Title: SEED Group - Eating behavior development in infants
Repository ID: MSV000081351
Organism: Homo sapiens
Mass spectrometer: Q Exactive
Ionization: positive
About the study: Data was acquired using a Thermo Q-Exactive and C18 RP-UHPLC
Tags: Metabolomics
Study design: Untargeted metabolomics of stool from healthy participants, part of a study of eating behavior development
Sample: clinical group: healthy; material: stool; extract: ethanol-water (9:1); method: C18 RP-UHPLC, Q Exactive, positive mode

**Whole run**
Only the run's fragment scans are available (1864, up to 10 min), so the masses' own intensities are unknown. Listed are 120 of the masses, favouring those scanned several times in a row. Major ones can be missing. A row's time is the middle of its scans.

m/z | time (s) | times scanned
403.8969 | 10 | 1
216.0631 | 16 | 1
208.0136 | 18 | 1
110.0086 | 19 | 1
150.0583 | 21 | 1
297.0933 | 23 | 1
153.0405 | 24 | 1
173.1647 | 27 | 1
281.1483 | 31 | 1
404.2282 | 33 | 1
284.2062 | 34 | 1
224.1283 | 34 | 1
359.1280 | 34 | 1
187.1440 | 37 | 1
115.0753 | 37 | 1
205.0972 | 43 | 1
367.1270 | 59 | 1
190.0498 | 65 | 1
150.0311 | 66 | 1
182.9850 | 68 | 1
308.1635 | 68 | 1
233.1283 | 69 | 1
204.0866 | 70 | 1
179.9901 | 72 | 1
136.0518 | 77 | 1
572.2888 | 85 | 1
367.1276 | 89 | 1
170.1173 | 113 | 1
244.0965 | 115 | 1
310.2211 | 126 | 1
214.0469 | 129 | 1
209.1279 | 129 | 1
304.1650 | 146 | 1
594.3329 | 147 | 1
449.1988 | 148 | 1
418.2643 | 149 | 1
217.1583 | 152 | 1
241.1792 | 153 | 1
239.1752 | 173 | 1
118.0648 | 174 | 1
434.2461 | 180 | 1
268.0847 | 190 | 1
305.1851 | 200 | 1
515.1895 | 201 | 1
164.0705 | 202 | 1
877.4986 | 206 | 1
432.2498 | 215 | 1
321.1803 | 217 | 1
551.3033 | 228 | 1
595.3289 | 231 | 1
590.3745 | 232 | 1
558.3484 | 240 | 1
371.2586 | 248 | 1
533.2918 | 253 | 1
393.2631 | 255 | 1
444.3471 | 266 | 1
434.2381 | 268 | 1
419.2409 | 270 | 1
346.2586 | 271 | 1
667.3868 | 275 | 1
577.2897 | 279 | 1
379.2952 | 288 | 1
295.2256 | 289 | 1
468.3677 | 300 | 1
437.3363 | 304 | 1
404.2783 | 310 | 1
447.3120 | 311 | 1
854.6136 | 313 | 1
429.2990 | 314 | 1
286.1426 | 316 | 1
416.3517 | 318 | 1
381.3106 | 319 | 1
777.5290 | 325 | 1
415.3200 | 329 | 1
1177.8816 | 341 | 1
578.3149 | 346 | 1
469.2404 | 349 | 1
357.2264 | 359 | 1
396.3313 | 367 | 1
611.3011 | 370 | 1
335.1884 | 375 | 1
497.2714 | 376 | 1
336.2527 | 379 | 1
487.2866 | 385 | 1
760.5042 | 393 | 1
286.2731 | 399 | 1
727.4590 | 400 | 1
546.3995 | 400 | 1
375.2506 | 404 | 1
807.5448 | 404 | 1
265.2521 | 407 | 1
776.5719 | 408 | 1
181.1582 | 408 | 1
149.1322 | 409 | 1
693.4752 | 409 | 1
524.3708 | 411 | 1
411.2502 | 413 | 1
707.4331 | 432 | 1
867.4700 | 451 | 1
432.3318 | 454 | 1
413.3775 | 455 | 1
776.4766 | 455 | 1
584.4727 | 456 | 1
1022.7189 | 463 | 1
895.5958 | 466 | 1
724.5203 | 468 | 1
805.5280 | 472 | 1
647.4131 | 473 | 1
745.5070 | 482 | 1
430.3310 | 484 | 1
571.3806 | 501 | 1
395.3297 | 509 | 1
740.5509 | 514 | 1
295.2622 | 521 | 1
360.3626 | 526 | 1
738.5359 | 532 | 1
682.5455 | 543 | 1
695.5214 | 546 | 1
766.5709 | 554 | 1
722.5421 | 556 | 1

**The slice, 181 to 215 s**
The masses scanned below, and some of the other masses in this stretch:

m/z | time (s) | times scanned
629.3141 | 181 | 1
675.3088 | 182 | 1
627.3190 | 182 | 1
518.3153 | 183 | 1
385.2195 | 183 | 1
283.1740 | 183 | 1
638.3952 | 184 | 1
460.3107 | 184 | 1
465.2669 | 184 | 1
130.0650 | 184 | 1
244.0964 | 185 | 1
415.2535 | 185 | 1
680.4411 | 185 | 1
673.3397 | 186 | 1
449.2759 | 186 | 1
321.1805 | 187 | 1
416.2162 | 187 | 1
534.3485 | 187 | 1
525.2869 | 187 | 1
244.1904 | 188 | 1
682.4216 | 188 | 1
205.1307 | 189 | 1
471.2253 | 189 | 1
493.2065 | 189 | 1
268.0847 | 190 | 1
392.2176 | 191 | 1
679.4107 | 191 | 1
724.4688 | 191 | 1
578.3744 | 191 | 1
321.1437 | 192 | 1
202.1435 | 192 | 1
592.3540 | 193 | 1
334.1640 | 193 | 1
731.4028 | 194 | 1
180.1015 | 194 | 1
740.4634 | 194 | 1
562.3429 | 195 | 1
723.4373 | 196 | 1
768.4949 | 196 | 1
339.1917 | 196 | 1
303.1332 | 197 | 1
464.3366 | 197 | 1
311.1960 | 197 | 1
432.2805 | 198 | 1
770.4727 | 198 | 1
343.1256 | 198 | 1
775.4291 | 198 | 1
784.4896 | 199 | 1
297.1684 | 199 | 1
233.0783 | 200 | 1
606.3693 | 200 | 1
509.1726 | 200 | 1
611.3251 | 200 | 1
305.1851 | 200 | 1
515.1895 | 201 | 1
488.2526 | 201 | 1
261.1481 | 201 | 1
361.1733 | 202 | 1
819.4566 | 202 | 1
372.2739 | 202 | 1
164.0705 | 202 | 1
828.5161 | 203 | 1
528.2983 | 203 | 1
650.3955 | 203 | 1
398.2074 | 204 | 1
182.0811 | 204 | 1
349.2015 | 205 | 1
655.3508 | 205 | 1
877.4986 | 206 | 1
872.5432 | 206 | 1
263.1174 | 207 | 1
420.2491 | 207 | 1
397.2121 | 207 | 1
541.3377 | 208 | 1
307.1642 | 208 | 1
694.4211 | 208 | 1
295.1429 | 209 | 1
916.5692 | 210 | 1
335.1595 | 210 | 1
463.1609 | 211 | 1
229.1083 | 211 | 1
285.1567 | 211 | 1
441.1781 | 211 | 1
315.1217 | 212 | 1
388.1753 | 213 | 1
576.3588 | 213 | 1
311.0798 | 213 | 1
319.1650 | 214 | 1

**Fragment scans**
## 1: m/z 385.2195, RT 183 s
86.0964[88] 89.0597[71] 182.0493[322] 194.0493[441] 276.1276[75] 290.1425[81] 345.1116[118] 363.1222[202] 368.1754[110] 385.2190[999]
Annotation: Small ions: 89.0597 C4H9O2+, 86.0964 C5H12N+. Possible markers: 89.0597 (polyethylene glycol unit), 86.0964 (leucine or isoleucine immonium).

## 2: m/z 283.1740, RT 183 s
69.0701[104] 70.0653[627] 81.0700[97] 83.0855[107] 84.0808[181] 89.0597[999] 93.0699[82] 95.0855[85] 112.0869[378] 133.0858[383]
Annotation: Small ions: 133.0858 C6H13O3+, 112.0869 C5H10N3+, 95.0855 C7H11+, 93.0699 C7H9+, 89.0597 C4H9O2+, 84.0808 C5H10N+, 83.0855 C6H11+, 81.0700 C6H9+, 70.0653 C4H8N+, 69.0701 C5H9+. Possible markers: 133.0858 (polyethylene glycol unit), 89.0597 (polyethylene glycol unit), 84.0808 (lysine or pipecolate immonium).

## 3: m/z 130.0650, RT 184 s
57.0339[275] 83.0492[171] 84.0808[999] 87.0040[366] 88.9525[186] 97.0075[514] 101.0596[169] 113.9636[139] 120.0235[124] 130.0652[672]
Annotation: Tentative composition C9H8N+. This scan alone may not settle the call. Much of the strong signal is not assigned to this ion.

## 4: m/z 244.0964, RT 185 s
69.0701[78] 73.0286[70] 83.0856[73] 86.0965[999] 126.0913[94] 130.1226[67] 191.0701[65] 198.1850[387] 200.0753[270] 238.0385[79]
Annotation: Tentative composition C14H14NO3+.

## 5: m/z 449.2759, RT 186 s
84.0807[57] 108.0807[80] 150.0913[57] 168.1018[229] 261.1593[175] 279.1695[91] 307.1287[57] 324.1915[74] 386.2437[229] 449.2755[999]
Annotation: Small ions: 150.0913 C9H12NO+, 108.0807 C7H10N+, 84.0807 C5H10N+. Possible markers: 84.0807 (lysine or pipecolate immonium). Candidate ion formulas, none certain: C23H37N4O5+, score 0.13.

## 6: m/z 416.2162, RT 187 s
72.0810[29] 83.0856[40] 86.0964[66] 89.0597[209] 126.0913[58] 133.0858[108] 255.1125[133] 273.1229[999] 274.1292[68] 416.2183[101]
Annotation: Small ions: 133.0858 C6H13O3+, 126.0913 C7H12NO+, 89.0597 C4H9O2+, 86.0964 C5H12N+. Possible markers: 89.0597 (polyethylene glycol unit). Candidate ion formulas, none certain: C18H36NNaO6P+, score 0.13.

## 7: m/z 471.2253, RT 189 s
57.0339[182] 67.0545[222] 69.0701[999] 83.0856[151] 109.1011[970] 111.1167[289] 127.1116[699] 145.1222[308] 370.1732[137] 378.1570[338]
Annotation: Tentative composition C21H35N4O6S+. This scan alone may not settle the call. Confidence 0.69.
Chance of each structure for C21H34N4O6S [M+H]+:
- CC(=O)NC(CS)C(=O)NC(CC(C)C)C(=O)N1CCCC1C(=O)N1CCCC1C(=O)O (in silico) 0.13
- none of these 0.87
Annotated peaks:
- m/z 57.0339 C3H5O+
- m/z 67.0545 C5H7+
- m/z 69.0701 C5H9+
- m/z 83.0856 C6H11+
- m/z 109.1011 C8H13+
- m/z 111.1167 C8H15+
- m/z 127.1116 C8H15O+
- m/z 145.1222 C8H17O2+
- m/z 378.1570 C14H26N4O6S+•

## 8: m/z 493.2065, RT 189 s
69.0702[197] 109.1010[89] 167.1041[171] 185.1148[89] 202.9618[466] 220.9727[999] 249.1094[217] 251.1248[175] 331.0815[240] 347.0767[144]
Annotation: Tentative composition C20H38NaO10S+. Confidence 0.74.
Annotated peaks:
- m/z 69.0702 C5H9+
- m/z 109.1010 C8H13+
- m/z 167.1041 C8H16NaO2+
- m/z 185.1148 C8H18NaO3+
- m/z 202.9618 C4H4NaO6S+
- m/z 220.9727 C4H6NaO7S+
- m/z 251.1248 C12H20NaO4+
- m/z 331.0815 C12H20NaO7S+
- m/z 347.0767 C12H20NaO8S+

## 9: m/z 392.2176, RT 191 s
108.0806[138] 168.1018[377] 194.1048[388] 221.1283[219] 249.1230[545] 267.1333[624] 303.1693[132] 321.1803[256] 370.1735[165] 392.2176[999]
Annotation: Tentative composition C20H30N3O5+. Confidence 0.54.
Annotated peaks:
- m/z 108.0806 C7H10N+
- m/z 168.1018 C9H14NO2+
- m/z 194.1048 C10H14N2O2+•
- m/z 221.1283 C12H17N2O2+
- m/z 249.1230 C13H17N2O3+
- m/z 267.1333 C13H19N2O4+
- m/z 303.1693 C17H23N2O3+ (C3H7NO2 lost)
- m/z 321.1803 C17H25N2O4+ (C3H5NO lost)
- m/z 392.2176 C20H30N3O5+ precursor

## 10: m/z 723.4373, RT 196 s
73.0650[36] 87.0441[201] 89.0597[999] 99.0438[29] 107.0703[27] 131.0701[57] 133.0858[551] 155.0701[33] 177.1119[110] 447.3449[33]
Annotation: [M+H]+ of C32H66O17: HO-PEG16-OH, OCCOCCOCCOCCOCCOCCOCCOCCOCCOCCOCCOCCOCCOCCOCCOCCO. Confidence 0.95.
Chance of each structure for C32H66O17 [M+H]+:
- HO-PEG16-OH, OCCOCCOCCOCCOCCOCCOCCOCCOCCOCCOCCOCCOCCOCCOCCOCCO 0.95
- none of these 0.05
Annotated peaks:
- m/z 87.0441 C4H7O2+
- m/z 89.0597 C4H9O2+ (*CCOCCO)
- m/z 131.0701 C6H11O3+
- m/z 133.0858 C6H13O3+ (*CCOCCOCCO)
- m/z 177.1119 C8H17O4+ (*CCOCCOCCOCCO)

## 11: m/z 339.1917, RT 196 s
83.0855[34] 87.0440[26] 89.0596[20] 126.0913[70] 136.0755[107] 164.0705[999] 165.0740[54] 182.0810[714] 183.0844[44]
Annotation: Small ions: 126.0913 C7H12NO+. Candidate ion formulas, none certain: C17H27N2O5+, score 0.36.

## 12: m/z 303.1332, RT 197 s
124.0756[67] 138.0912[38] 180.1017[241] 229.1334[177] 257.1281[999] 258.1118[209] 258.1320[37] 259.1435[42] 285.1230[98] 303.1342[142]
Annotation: The ion is C16H19N2O4+. Confidence 1.00.
Annotated peaks:
- m/z 124.0756 C7H10NO+
- m/z 180.1017 C10H14NO2+
- m/z 229.1334 C14H17N2O+ (C2H2O3 lost)
- m/z 257.1281 C15H17N2O2+ (CH2O2 lost)
- m/z 258.1118 C15H16NO3+ (CH3NO lost)
- m/z 259.1435 C15H19N2O2+ (CO2 lost)
- m/z 285.1230 C16H17N2O3+ (H2O lost)
- m/z 303.1342 C16H19N2O4+ precursor

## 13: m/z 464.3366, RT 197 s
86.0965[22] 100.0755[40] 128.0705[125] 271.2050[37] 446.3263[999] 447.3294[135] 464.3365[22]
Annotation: Ion C27H46NO5+, likely [M+H]+ of C27H45NO5; structure open. Confidence 0.82.
Chance of each structure for C27H45NO5 [M+H]+:
- CC1CCC2N(C1)CC1C(C(O)CC3(O)C1CC1C3CC(O)C3CC(O)CCC31C)C2(C)O 0.18
- none of these 0.82
Annotated peaks:
- m/z 128.0705 C6H10NO2+
- m/z 446.3263 C27H44NO4+ (H2O lost)
- m/z 464.3365 C27H46NO5+ precursor

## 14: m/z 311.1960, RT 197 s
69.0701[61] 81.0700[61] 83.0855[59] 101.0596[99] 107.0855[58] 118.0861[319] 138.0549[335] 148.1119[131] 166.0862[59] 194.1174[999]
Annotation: Ion C16H27N2O4+, likely [M+H]+ of C16H26N2O4; structure open. Confidence 0.79.
Annotated peaks:
- m/z 69.0701 C5H9+
- m/z 81.0700 C6H9+
- m/z 83.0855 C6H11+
- m/z 101.0596 C5H9O2+
- m/z 107.0855 C8H11+
- m/z 118.0861 C5H12NO2+
- m/z 138.0549 C7H8NO2+
- m/z 148.1119 C10H14N+
- m/z 166.0862 C9H12NO2+
- m/z 194.1174 C11H16NO2+

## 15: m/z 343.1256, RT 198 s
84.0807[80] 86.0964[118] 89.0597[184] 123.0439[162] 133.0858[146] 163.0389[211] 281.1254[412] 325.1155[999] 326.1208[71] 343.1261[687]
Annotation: Tentative composition C16H20N2NaO5+. This ion alone may not settle the call. Confidence 0.87.
Annotated peaks:
- m/z 84.0807 C5H10N+
- m/z 86.0964 C5H12N+
- m/z 89.0597 C4H9O2+
- m/z 123.0439 C7H7O2+
- m/z 133.0858 C6H13O3+
- m/z 163.0389 C9H7O3+
- m/z 281.1254 C15H18N2NaO2+ (CH2O3 lost)
- m/z 325.1155 C16H18N2NaO4+ (H2O lost)
- m/z 343.1261 C16H20N2NaO5+ precursor

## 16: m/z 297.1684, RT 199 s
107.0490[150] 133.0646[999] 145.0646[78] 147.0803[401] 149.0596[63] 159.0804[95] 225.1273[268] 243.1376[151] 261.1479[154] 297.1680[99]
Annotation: Tentative composition C16H25O5+. The call may need more than this one scan. Confidence 0.69.
Annotated peaks:
- m/z 107.0490 C7H7O+
- m/z 133.0646 C9H9O+
- m/z 145.0646 C10H9O+
- m/z 147.0803 C10H11O+
- m/z 149.0596 C9H9O2+
- m/z 159.0804 C11H11O+
- m/z 225.1273 C16H17O+
- m/z 243.1376 C16H19O2+ (3 H2O lost)
- m/z 261.1479 C16H21O3+ (2 H2O lost)
- m/z 297.1680 C16H25O5+ precursor

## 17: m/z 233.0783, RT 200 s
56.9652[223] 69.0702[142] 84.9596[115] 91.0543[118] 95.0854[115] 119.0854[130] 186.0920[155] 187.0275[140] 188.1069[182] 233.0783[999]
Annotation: Small ions: 119.0854 C9H11+, 95.0854 C7H11+, 91.0543 C7H7+, 69.0702 C5H9+. Possible markers: 91.0543 (benzyl or tropylium).

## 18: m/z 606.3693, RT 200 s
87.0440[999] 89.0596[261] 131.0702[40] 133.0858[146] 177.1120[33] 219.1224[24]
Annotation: Ion C26H56NO14+, likely [M+NH4]+ of C26H52O14; structure open. Confidence 1.00. Class: Carboxylic acids and derivatives.
Chance of each structure for C26H52O14 [M+NH4]+:
- CC(=O)OCCOCCOCCOCCOCCOCCOCCOCCOCCOCCOCCOCCO (in silico) 0.23
- none of these 0.77
Annotated peaks:
- m/z 87.0440 C4H7O2+
- m/z 89.0596 C4H9O2+
- m/z 131.0702 C6H11O3+
- m/z 133.0858 C6H13O3+

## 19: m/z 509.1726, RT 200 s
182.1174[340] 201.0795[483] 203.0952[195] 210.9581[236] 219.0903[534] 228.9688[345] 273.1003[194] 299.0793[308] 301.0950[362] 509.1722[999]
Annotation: Reads as metal adduct ion. Confidence 0.55.

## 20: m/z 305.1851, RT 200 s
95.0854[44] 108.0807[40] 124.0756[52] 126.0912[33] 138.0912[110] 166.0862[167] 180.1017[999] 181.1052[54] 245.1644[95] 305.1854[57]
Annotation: The ion is C17H25N2O3+. Confidence 0.98.
Annotated peaks:
- m/z 95.0854 C7H11+
- m/z 108.0807 C7H10N+
- m/z 124.0756 C7H10NO+
- m/z 138.0912 C8H12NO+
- m/z 166.0862 C9H12NO2+
- m/z 180.1017 C10H14NO2+
- m/z 245.1644 C15H21N2O+ (C2H4O2 lost)
- m/z 305.1854 C17H25N2O3+ precursor

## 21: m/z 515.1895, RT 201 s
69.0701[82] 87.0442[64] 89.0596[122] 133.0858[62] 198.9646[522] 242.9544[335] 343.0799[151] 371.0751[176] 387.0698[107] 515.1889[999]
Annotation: Small ions: 133.0858 C6H13O3+, 89.0596 C4H9O2+, 87.0442 C4H7O2+, 69.0701 C5H9+. Possible markers: 89.0596 (polyethylene glycol unit).

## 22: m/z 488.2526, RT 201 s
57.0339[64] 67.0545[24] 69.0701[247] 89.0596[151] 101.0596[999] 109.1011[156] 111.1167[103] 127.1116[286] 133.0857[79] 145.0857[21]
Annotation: Tentative composition C20H42NO10S+. This ion alone may not settle the call. Confidence 0.61.
Annotated peaks:
- m/z 57.0339 C3H5O+
- m/z 69.0701 C5H9+
- m/z 89.0596 C4H9O2+
- m/z 101.0596 C5H9O2+
- m/z 109.1011 C8H13+
- m/z 111.1167 C8H15+
- m/z 127.1116 C8H15O+
- m/z 133.0857 C6H13O3+

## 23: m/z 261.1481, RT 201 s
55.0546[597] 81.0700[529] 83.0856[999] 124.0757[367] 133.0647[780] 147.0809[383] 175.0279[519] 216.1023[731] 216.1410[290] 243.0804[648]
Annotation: Small ions: 124.0757 C7H10NO+, 83.0856 C6H11+, 81.0700 C6H9+, 55.0546 C4H7+.

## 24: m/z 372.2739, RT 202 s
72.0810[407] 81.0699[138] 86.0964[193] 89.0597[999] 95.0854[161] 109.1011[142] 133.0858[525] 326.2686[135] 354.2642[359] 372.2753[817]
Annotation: Ion C20H38NO5+, likely [M+H]+ of C20H37NO5; structure open. Confidence 0.82.
Chance of each structure for C20H37NO5 [M+H]+:
- CC1NC(CC(CC=O)CCCCCCCC(O)CC(=O)O)CCC1O 0.06
- CC1C(O)CCC2CC(C(O)CCCCCCC(O)CC(=O)O)CCN21 0.05
- CC1NC(C2CCC(CCCCCC(O)CC(=O)O)C(O)C2)CCC1O 0.03
- CCC1OC(=O)C(C)CCCC(C)(O)CC(C)C(=N)C(C)C(O)C1(C)O 0.03
- none of these 0.83
Annotated peaks:
- m/z 72.0810 C4H10N+
- m/z 81.0699 C6H9+
- m/z 86.0964 C5H12N+
- m/z 95.0854 C7H11+
- m/z 109.1011 C8H13+
- m/z 326.2686 C19H36NO3+ (CH2O2 lost)
- m/z 354.2642 C20H36NO4+ (H2O lost)
- m/z 372.2753 C20H38NO5+ precursor

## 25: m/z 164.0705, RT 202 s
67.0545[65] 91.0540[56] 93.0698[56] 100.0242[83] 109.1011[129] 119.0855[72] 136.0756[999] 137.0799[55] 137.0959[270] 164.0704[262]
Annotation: The ion is C9H10NO2+. Confidence 0.99.
Annotated peaks:
- m/z 67.0545 C5H7+ (C4H3NO2 lost)
- m/z 91.0540 C7H7+ (C2H3NO2 lost)
- m/z 93.0698 C7H9+ (C2HNO2 lost)
- m/z 136.0756 C8H10NO+ (CO lost)
- m/z 164.0704 C9H10NO2+ precursor

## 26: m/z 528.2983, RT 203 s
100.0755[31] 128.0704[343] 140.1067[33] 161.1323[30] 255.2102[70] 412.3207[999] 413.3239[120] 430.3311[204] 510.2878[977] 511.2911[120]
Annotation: Ion C27H46NO7S+, likely [M+H]+ of C27H45NO7S; structure open. Confidence 0.96. Class: Steroids and steroid derivatives.
Annotated peaks:
- m/z 128.0704 C6H10NO2+
- m/z 255.2102 C19H27+
- m/z 430.3311 C27H44NO3+ (H2O4S lost)
- m/z 510.2878 C27H44NO6S+ (H2O lost)

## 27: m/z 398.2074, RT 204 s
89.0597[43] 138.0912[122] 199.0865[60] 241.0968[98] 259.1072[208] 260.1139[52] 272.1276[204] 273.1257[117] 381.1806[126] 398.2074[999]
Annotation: Ion C22H28N3O4+, likely [M+H]+ of C22H27N3O4; structure open. Confidence 0.75.
Annotated peaks:
- m/z 138.0912 C8H12NO+
- m/z 199.0865 C12H11N2O+
- m/z 241.0968 C14H13N2O2+
- m/z 259.1072 C14H15N2O3+
- m/z 272.1276 C16H18NO3+
- m/z 381.1806 C22H25N2O4+ (NH3 lost)
- m/z 398.2074 C22H28N3O4+ precursor

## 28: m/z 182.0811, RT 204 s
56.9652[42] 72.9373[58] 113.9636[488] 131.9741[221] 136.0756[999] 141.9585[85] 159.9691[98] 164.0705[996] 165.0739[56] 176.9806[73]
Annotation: Ion C9H12NO3+, likely [M+H]+ of C9H11NO3; structure open. Confidence 0.90.
Annotated peaks:
- m/z 136.0756 C8H10NO+ (CH2O2 lost)
- m/z 164.0705 C9H10NO2+ (H2O lost)

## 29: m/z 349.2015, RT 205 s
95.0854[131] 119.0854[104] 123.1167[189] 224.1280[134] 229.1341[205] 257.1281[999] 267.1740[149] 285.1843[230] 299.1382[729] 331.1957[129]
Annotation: Tentative composition C20H29O5+. This scan alone may not settle the call. Much of the strong signal is not assigned to this ion.

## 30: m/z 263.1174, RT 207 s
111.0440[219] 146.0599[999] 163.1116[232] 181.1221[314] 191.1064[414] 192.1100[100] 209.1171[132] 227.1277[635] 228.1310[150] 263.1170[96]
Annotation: Tentative composition C17H15N2O+. Much of the strong signal is not assigned to this ion.

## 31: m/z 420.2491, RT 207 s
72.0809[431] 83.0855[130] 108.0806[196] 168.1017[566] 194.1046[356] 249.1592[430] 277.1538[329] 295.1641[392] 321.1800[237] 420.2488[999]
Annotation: The ion is C22H34N3O5+. Confidence 0.98.
Annotated peaks:
- m/z 72.0809 C4H10N+
- m/z 83.0855 C6H11+
- m/z 108.0806 C7H10N+
- m/z 168.1017 C9H14NO2+
- m/z 194.1046 C10H14N2O2+•
- m/z 249.1592 C14H21N2O2+
- m/z 277.1538 C15H21N2O3+
- m/z 295.1641 C15H23N2O4+
- m/z 321.1800 C17H25N2O4+ (C5H9NO lost)
- m/z 420.2488 C22H34N3O5+ precursor

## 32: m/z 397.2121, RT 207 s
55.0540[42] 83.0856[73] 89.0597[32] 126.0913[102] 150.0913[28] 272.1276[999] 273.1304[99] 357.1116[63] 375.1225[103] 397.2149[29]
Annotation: Tentative composition C23H29N2O4+. Confidence 0.67.
Annotated peaks:
- m/z 55.0540 C4H7+
- m/z 83.0856 C6H11+
- m/z 126.0913 C7H12NO+
- m/z 272.1276 C16H18NO3+
- m/z 397.2149 C23H29N2O4+ precursor

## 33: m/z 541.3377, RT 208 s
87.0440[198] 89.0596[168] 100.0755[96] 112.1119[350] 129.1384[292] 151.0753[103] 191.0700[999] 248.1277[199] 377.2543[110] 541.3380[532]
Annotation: Ion C30H45N4O5+, likely [M+H]+ of C30H44N4O5; structure open. Confidence 0.89.
Annotated peaks:
- m/z 87.0440 C4H7O2+
- m/z 100.0755 C5H10NO+
- m/z 112.1119 C7H14N+
- m/z 129.1384 C7H17N2+
- m/z 151.0753 C9H11O2+
- m/z 191.0700 C11H11O3+
- m/z 248.1277 C14H18NO3+
- m/z 377.2543 C20H33N4O3+
- m/z 541.3380 C30H45N4O5+ precursor

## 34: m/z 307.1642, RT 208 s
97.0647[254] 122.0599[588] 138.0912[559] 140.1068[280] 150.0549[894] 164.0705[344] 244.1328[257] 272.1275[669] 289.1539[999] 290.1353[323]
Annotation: The ion is C16H23N2O4+. Confidence 0.98.
Annotated peaks:
- m/z 97.0647 C6H9O+
- m/z 122.0599 C7H8NO+
- m/z 138.0912 C8H12NO+
- m/z 140.1068 C8H14NO+
- m/z 150.0549 C8H8NO2+
- m/z 164.0705 C9H10NO2+
- m/z 244.1328 C15H18NO2+ (CH5NO2 lost)
- m/z 272.1275 C16H18NO3+ (H2O + NH3 lost)
- m/z 289.1539 C16H21N2O3+ (H2O lost)

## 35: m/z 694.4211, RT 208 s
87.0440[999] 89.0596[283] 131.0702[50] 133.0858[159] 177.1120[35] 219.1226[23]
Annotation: Ion C30H64NO16+, likely [M+NH4]+ of C30H60O16; structure open. Confidence 0.98. Class: Organooxygen compounds.
Chance of each structure for C30H60O16 [M+NH4]+:
- CC(=O)OCCOCCOCCOCCOCCOCCOCCOCCOCCOCCOCCOCCOCCOCCO (in silico) 0.18
- none of these 0.82
Annotated peaks:
- m/z 87.0440 C4H7O2+
- m/z 89.0596 C4H9O2+
- m/z 131.0702 C6H11O3+
- m/z 133.0858 C6H13O3+

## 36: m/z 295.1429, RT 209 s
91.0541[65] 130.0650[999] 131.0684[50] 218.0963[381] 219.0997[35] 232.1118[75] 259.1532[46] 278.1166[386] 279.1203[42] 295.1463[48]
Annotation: Tentative composition C18H19N2O2+. Confidence 0.73.
Annotated peaks:
- m/z 91.0541 C7H7+
- m/z 130.0650 C9H8N+
- m/z 218.0963 C16H12N+ (C2H7NO2 lost)
- m/z 232.1118 C17H14N+ (CH5NO2 lost)
- m/z 278.1166 C18H16NO2+ (NH3 lost)
- m/z 295.1463 C18H19N2O2+ precursor

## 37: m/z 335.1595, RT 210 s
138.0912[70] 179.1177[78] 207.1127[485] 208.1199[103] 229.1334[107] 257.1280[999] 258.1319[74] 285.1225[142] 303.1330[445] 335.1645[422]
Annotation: Ion C17H23N2O5+, likely [M+H]+ of C17H22N2O5; structure open. Confidence 0.89.
Annotated peaks:
- m/z 138.0912 C8H12NO+
- m/z 179.1177 C10H15N2O+
- m/z 207.1127 C11H15N2O2+
- m/z 208.1199 C11H16N2O2+•
- m/z 229.1334 C14H17N2O+
- m/z 257.1280 C15H17N2O2+ (C2H6O3 lost)
- m/z 285.1225 C16H17N2O3+
- m/z 303.1330 C16H19N2O4+ (CH4O lost)

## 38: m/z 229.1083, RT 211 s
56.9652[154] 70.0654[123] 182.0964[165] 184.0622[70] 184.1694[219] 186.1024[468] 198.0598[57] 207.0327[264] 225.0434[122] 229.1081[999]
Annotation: Precursor loses HNCO to 186.1024.

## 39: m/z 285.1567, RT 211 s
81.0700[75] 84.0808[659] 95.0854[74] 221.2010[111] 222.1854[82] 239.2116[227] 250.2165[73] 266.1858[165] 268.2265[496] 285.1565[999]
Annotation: Small ions: 95.0854 C7H11+, 84.0808 C5H10N+, 81.0700 C6H9+. Possible markers: 84.0808 (lysine or pipecolate immonium).

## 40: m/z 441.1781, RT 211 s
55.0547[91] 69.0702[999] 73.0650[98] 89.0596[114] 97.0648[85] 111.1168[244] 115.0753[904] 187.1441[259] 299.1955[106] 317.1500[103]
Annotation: Tentative composition C22H30KN2O5+. This ion alone may not settle the call. Confidence 0.80.
Annotated peaks:
- m/z 55.0547 C4H7+
- m/z 69.0702 C5H9+
- m/z 73.0650 C4H9O+
- m/z 97.0648 C6H9O+
- m/z 111.1168 C8H15+
- m/z 115.0753 C6H11O2+
- m/z 187.1441 C9H19N2O2+
- m/z 299.1955 C15H27N2O4+

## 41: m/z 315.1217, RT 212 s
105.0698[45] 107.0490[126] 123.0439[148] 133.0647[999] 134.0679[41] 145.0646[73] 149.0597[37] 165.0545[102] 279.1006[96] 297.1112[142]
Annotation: Ion C18H19O5+, likely [M+H]+ of C18H18O5; structure open. Confidence 0.99. Class: Furanoid lignans.
Chance of each structure for C18H18O5 [M+H]+:
- 5-Hydroxyenterolactone, O=C1OCC(Cc2cccc(O)c2)C1Cc1cc(O)cc(O)c1 0.26
- 4'-Hydroxyenterolactone, O=C1OCC(Cc2ccc(O)c(O)c2)C1Cc1cccc(O)c1 0.10
- 4-Hydroxyenterolactone, O=C1OCC(Cc2cccc(O)c2)C1Cc1ccc(O)c(O)c1 0.08
- 6'-Hydroxyenterolactone, O=C1OCC(Cc2cc(O)ccc2O)C1Cc1cccc(O)c1 0.04
- 6-Hydroxyenterolactone, O=C1OCC(Cc2cccc(O)c2)C1Cc1cc(O)ccc1O 0.04
- none of these 0.48
Annotated peaks:
- m/z 105.0698 C8H9+
- m/z 107.0490 C7H7O+
- m/z 123.0439 C7H7O2+
- m/z 133.0647 C9H9O+
- m/z 145.0646 C10H9O+
- m/z 165.0545 C9H9O3+
- m/z 279.1006 C18H15O3+ (2 H2O lost)
- m/z 297.1112 C18H17O4+ (H2O lost)

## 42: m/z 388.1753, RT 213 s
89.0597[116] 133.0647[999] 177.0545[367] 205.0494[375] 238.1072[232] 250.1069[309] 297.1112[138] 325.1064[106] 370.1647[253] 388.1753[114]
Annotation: Tentative composition C21H26NO6+. Confidence 0.79.
Annotated peaks:
- m/z 133.0647 C9H9O+
- m/z 177.0545 C10H9O3+
- m/z 205.0494 C11H9O4+
- m/z 238.1072 C12H16NO4+
- m/z 250.1069 C13H16NO4+
- m/z 297.1112 C18H17O4+ (C3H9NO2 lost)
- m/z 325.1064 C19H17O5+
- m/z 370.1647 C21H24NO5+ (H2O lost)
- m/z 388.1753 C21H26NO6+ precursor

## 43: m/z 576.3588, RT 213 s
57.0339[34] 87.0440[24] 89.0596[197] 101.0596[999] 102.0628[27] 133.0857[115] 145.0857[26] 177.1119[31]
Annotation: Ion C25H54NO13+, likely [M+NH4]+ of C25H50O13; structure open. Confidence 0.97.
Chance of each structure for C25H50O13 [M+NH4]+:
- COC(=O)CCCOCCOCCOCCOCCOCCOCCOCCOCCOCCOCCO (in silico) 0.07
- CCOC(=O)CCOCCOCCOCCOCCOCCOCCOCCOCCOCCOCCO 0.05
- COCCOCCOCCOCCOCCOCCOCCOCCOCCOCCOCCC(=O)OC 0.03
- none of these 0.85
Annotated peaks:
- m/z 89.0596 C4H9O2+
- m/z 101.0596 C5H9O2+
- m/z 133.0857 C6H13O3+

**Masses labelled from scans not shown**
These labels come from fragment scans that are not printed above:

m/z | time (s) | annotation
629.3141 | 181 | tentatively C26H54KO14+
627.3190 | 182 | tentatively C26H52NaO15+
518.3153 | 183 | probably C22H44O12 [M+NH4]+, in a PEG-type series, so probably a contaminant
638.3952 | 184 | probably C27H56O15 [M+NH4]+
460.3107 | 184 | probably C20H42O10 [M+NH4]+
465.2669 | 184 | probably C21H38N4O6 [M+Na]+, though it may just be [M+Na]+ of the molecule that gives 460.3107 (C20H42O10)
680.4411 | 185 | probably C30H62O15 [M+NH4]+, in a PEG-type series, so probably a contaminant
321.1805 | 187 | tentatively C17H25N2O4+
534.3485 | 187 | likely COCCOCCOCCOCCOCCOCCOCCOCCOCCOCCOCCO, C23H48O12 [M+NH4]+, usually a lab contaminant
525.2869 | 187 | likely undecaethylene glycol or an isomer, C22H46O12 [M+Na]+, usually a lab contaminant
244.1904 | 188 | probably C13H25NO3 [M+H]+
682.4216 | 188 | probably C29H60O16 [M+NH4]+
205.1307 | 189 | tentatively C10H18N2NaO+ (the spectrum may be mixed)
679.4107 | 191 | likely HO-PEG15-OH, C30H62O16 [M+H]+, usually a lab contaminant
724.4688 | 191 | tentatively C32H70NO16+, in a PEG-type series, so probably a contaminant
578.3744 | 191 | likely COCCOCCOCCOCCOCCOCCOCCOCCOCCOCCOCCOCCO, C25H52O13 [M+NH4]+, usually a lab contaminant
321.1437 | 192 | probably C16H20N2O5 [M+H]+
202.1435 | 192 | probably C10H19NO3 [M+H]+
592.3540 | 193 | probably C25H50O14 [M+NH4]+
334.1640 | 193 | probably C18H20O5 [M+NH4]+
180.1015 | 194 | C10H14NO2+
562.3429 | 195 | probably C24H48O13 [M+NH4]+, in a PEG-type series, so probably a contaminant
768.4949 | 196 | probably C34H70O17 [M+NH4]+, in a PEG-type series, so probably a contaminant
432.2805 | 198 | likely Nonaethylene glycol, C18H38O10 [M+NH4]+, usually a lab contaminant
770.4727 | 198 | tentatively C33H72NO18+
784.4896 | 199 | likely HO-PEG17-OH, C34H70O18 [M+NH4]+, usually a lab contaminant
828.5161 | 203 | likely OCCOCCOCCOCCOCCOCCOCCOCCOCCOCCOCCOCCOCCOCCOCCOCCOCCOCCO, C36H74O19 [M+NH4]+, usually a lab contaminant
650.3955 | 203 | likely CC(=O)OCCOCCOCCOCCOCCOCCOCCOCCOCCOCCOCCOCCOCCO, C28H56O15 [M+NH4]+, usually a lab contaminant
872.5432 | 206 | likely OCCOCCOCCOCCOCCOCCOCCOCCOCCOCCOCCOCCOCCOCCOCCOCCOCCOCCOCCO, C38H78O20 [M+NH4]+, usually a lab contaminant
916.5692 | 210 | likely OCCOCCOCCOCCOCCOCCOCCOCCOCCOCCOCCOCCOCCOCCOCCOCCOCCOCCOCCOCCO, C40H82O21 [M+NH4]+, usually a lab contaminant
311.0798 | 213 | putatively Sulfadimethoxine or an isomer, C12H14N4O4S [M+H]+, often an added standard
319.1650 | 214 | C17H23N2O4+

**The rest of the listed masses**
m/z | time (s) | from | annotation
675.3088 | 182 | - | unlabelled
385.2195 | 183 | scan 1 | unlabelled
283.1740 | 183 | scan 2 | unlabelled
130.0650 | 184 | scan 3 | tentatively C9H8N+ (the spectrum may be mixed)
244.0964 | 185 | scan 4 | tentatively C14H14NO3+
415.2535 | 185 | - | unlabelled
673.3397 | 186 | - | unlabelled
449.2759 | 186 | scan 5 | unlabelled
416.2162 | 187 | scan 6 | unlabelled
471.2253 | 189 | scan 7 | tentatively C21H35N4O6S+
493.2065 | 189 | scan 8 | tentatively C20H38NaO10S+
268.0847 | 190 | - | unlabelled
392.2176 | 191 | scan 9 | tentatively C20H30N3O5+
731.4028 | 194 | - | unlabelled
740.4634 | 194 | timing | probably [M+NH4]+ of the molecule that gives 723.4373 (HO-PEG16-OH), usually a lab contaminant
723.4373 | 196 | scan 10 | HO-PEG16-OH, C32H66O17 [M+H]+, usually a lab contaminant
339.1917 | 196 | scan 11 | unlabelled
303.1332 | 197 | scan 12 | C16H19N2O4+
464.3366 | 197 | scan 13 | probably C27H45NO5 [M+H]+
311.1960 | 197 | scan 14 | probably C16H26N2O4 [M+H]+
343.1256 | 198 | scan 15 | tentatively C16H20N2NaO5+
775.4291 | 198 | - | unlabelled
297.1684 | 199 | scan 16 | tentatively C16H25O5+
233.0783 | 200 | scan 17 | unlabelled
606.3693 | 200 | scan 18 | probably C26H52O14 [M+NH4]+, in a PEG-type series, so probably a contaminant
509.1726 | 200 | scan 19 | probably a metal adduct ion
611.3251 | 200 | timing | probably [M+Na]+ of the molecule that gives 606.3693 (C26H52O14), in a PEG-type series, so probably a contaminant
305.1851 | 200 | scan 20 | C17H25N2O3+
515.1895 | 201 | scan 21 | unlabelled
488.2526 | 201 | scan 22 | tentatively C20H42NO10S+
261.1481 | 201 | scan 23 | unlabelled
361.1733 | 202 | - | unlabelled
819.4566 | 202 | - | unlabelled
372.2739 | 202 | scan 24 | probably C20H37NO5 [M+H]+
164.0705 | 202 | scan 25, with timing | probably [M+H-H2O]+ of the molecule that gives 182.0811 (C9H11NO3)
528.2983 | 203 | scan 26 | probably C27H45NO7S [M+H]+
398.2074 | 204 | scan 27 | probably C22H27N3O4 [M+H]+
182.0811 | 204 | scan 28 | probably C9H11NO3 [M+H]+
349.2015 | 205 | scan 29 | tentatively C20H29O5+ (the spectrum may be mixed)
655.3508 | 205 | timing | probably [M+Na]+ of the molecule that gives 650.3955 (C28H56O15), usually a lab contaminant
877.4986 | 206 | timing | probably [M+Na]+ of the molecule that gives 872.5432 (C38H78O20), usually a lab contaminant
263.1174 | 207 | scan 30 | tentatively C17H15N2O+ (the spectrum may be mixed)
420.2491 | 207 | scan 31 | C22H34N3O5+
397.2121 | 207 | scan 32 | tentatively C23H29N2O4+
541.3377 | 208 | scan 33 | probably C30H44N4O5 [M+H]+
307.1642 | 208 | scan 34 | C16H23N2O4+
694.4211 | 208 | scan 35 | probably C30H60O16 [M+NH4]+, in a PEG-type series, so probably a contaminant
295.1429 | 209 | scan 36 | tentatively C18H19N2O2+
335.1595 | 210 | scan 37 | probably C17H22N2O5 [M+H]+
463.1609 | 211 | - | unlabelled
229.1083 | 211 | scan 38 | unlabelled
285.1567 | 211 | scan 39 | unlabelled
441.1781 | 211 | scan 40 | tentatively C22H30KN2O5+
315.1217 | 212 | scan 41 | probably C18H18O5 [M+H]+
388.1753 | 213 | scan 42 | tentatively C21H26NO6+
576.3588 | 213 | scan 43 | probably C25H50O13 [M+NH4]+

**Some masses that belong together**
- At 196 s, 2 masses probably come from one molecule, HO-PEG16-OH (C32H66O17), usually a lab contaminant: 723.4373 [M+H]+ and 740.4634 [M+NH4]+.
- At 200 s, 2 masses probably come from one molecule, C26H52O14, in a PEG-type series, so probably a contaminant: 606.3693 [M+NH4]+ and 611.3251 [M+Na]+.
- At 203 s, 2 masses probably come from one molecule, likely CC(=O)OCCOCCOCCOCCOCCOCCOCCOCCOCCOCCOCCOCCOCCO (C28H56O15), usually a lab contaminant: 650.3955 [M+NH4]+ and 655.3508 [M+Na]+.
- At 204 s, 2 masses probably come from one molecule, C9H11NO3: 182.0811 [M+H]+ and 164.0705 [M+H-H2O]+.
- At 206 s, 2 masses probably come from one molecule, likely OCCOCCOCCOCCOCCOCCOCCOCCOCCOCCOCCOCCOCCOCCOCCOCCOCCOCCOCCO (C38H78O20), usually a lab contaminant: 872.5432 [M+NH4]+ and 877.4986 [M+Na]+.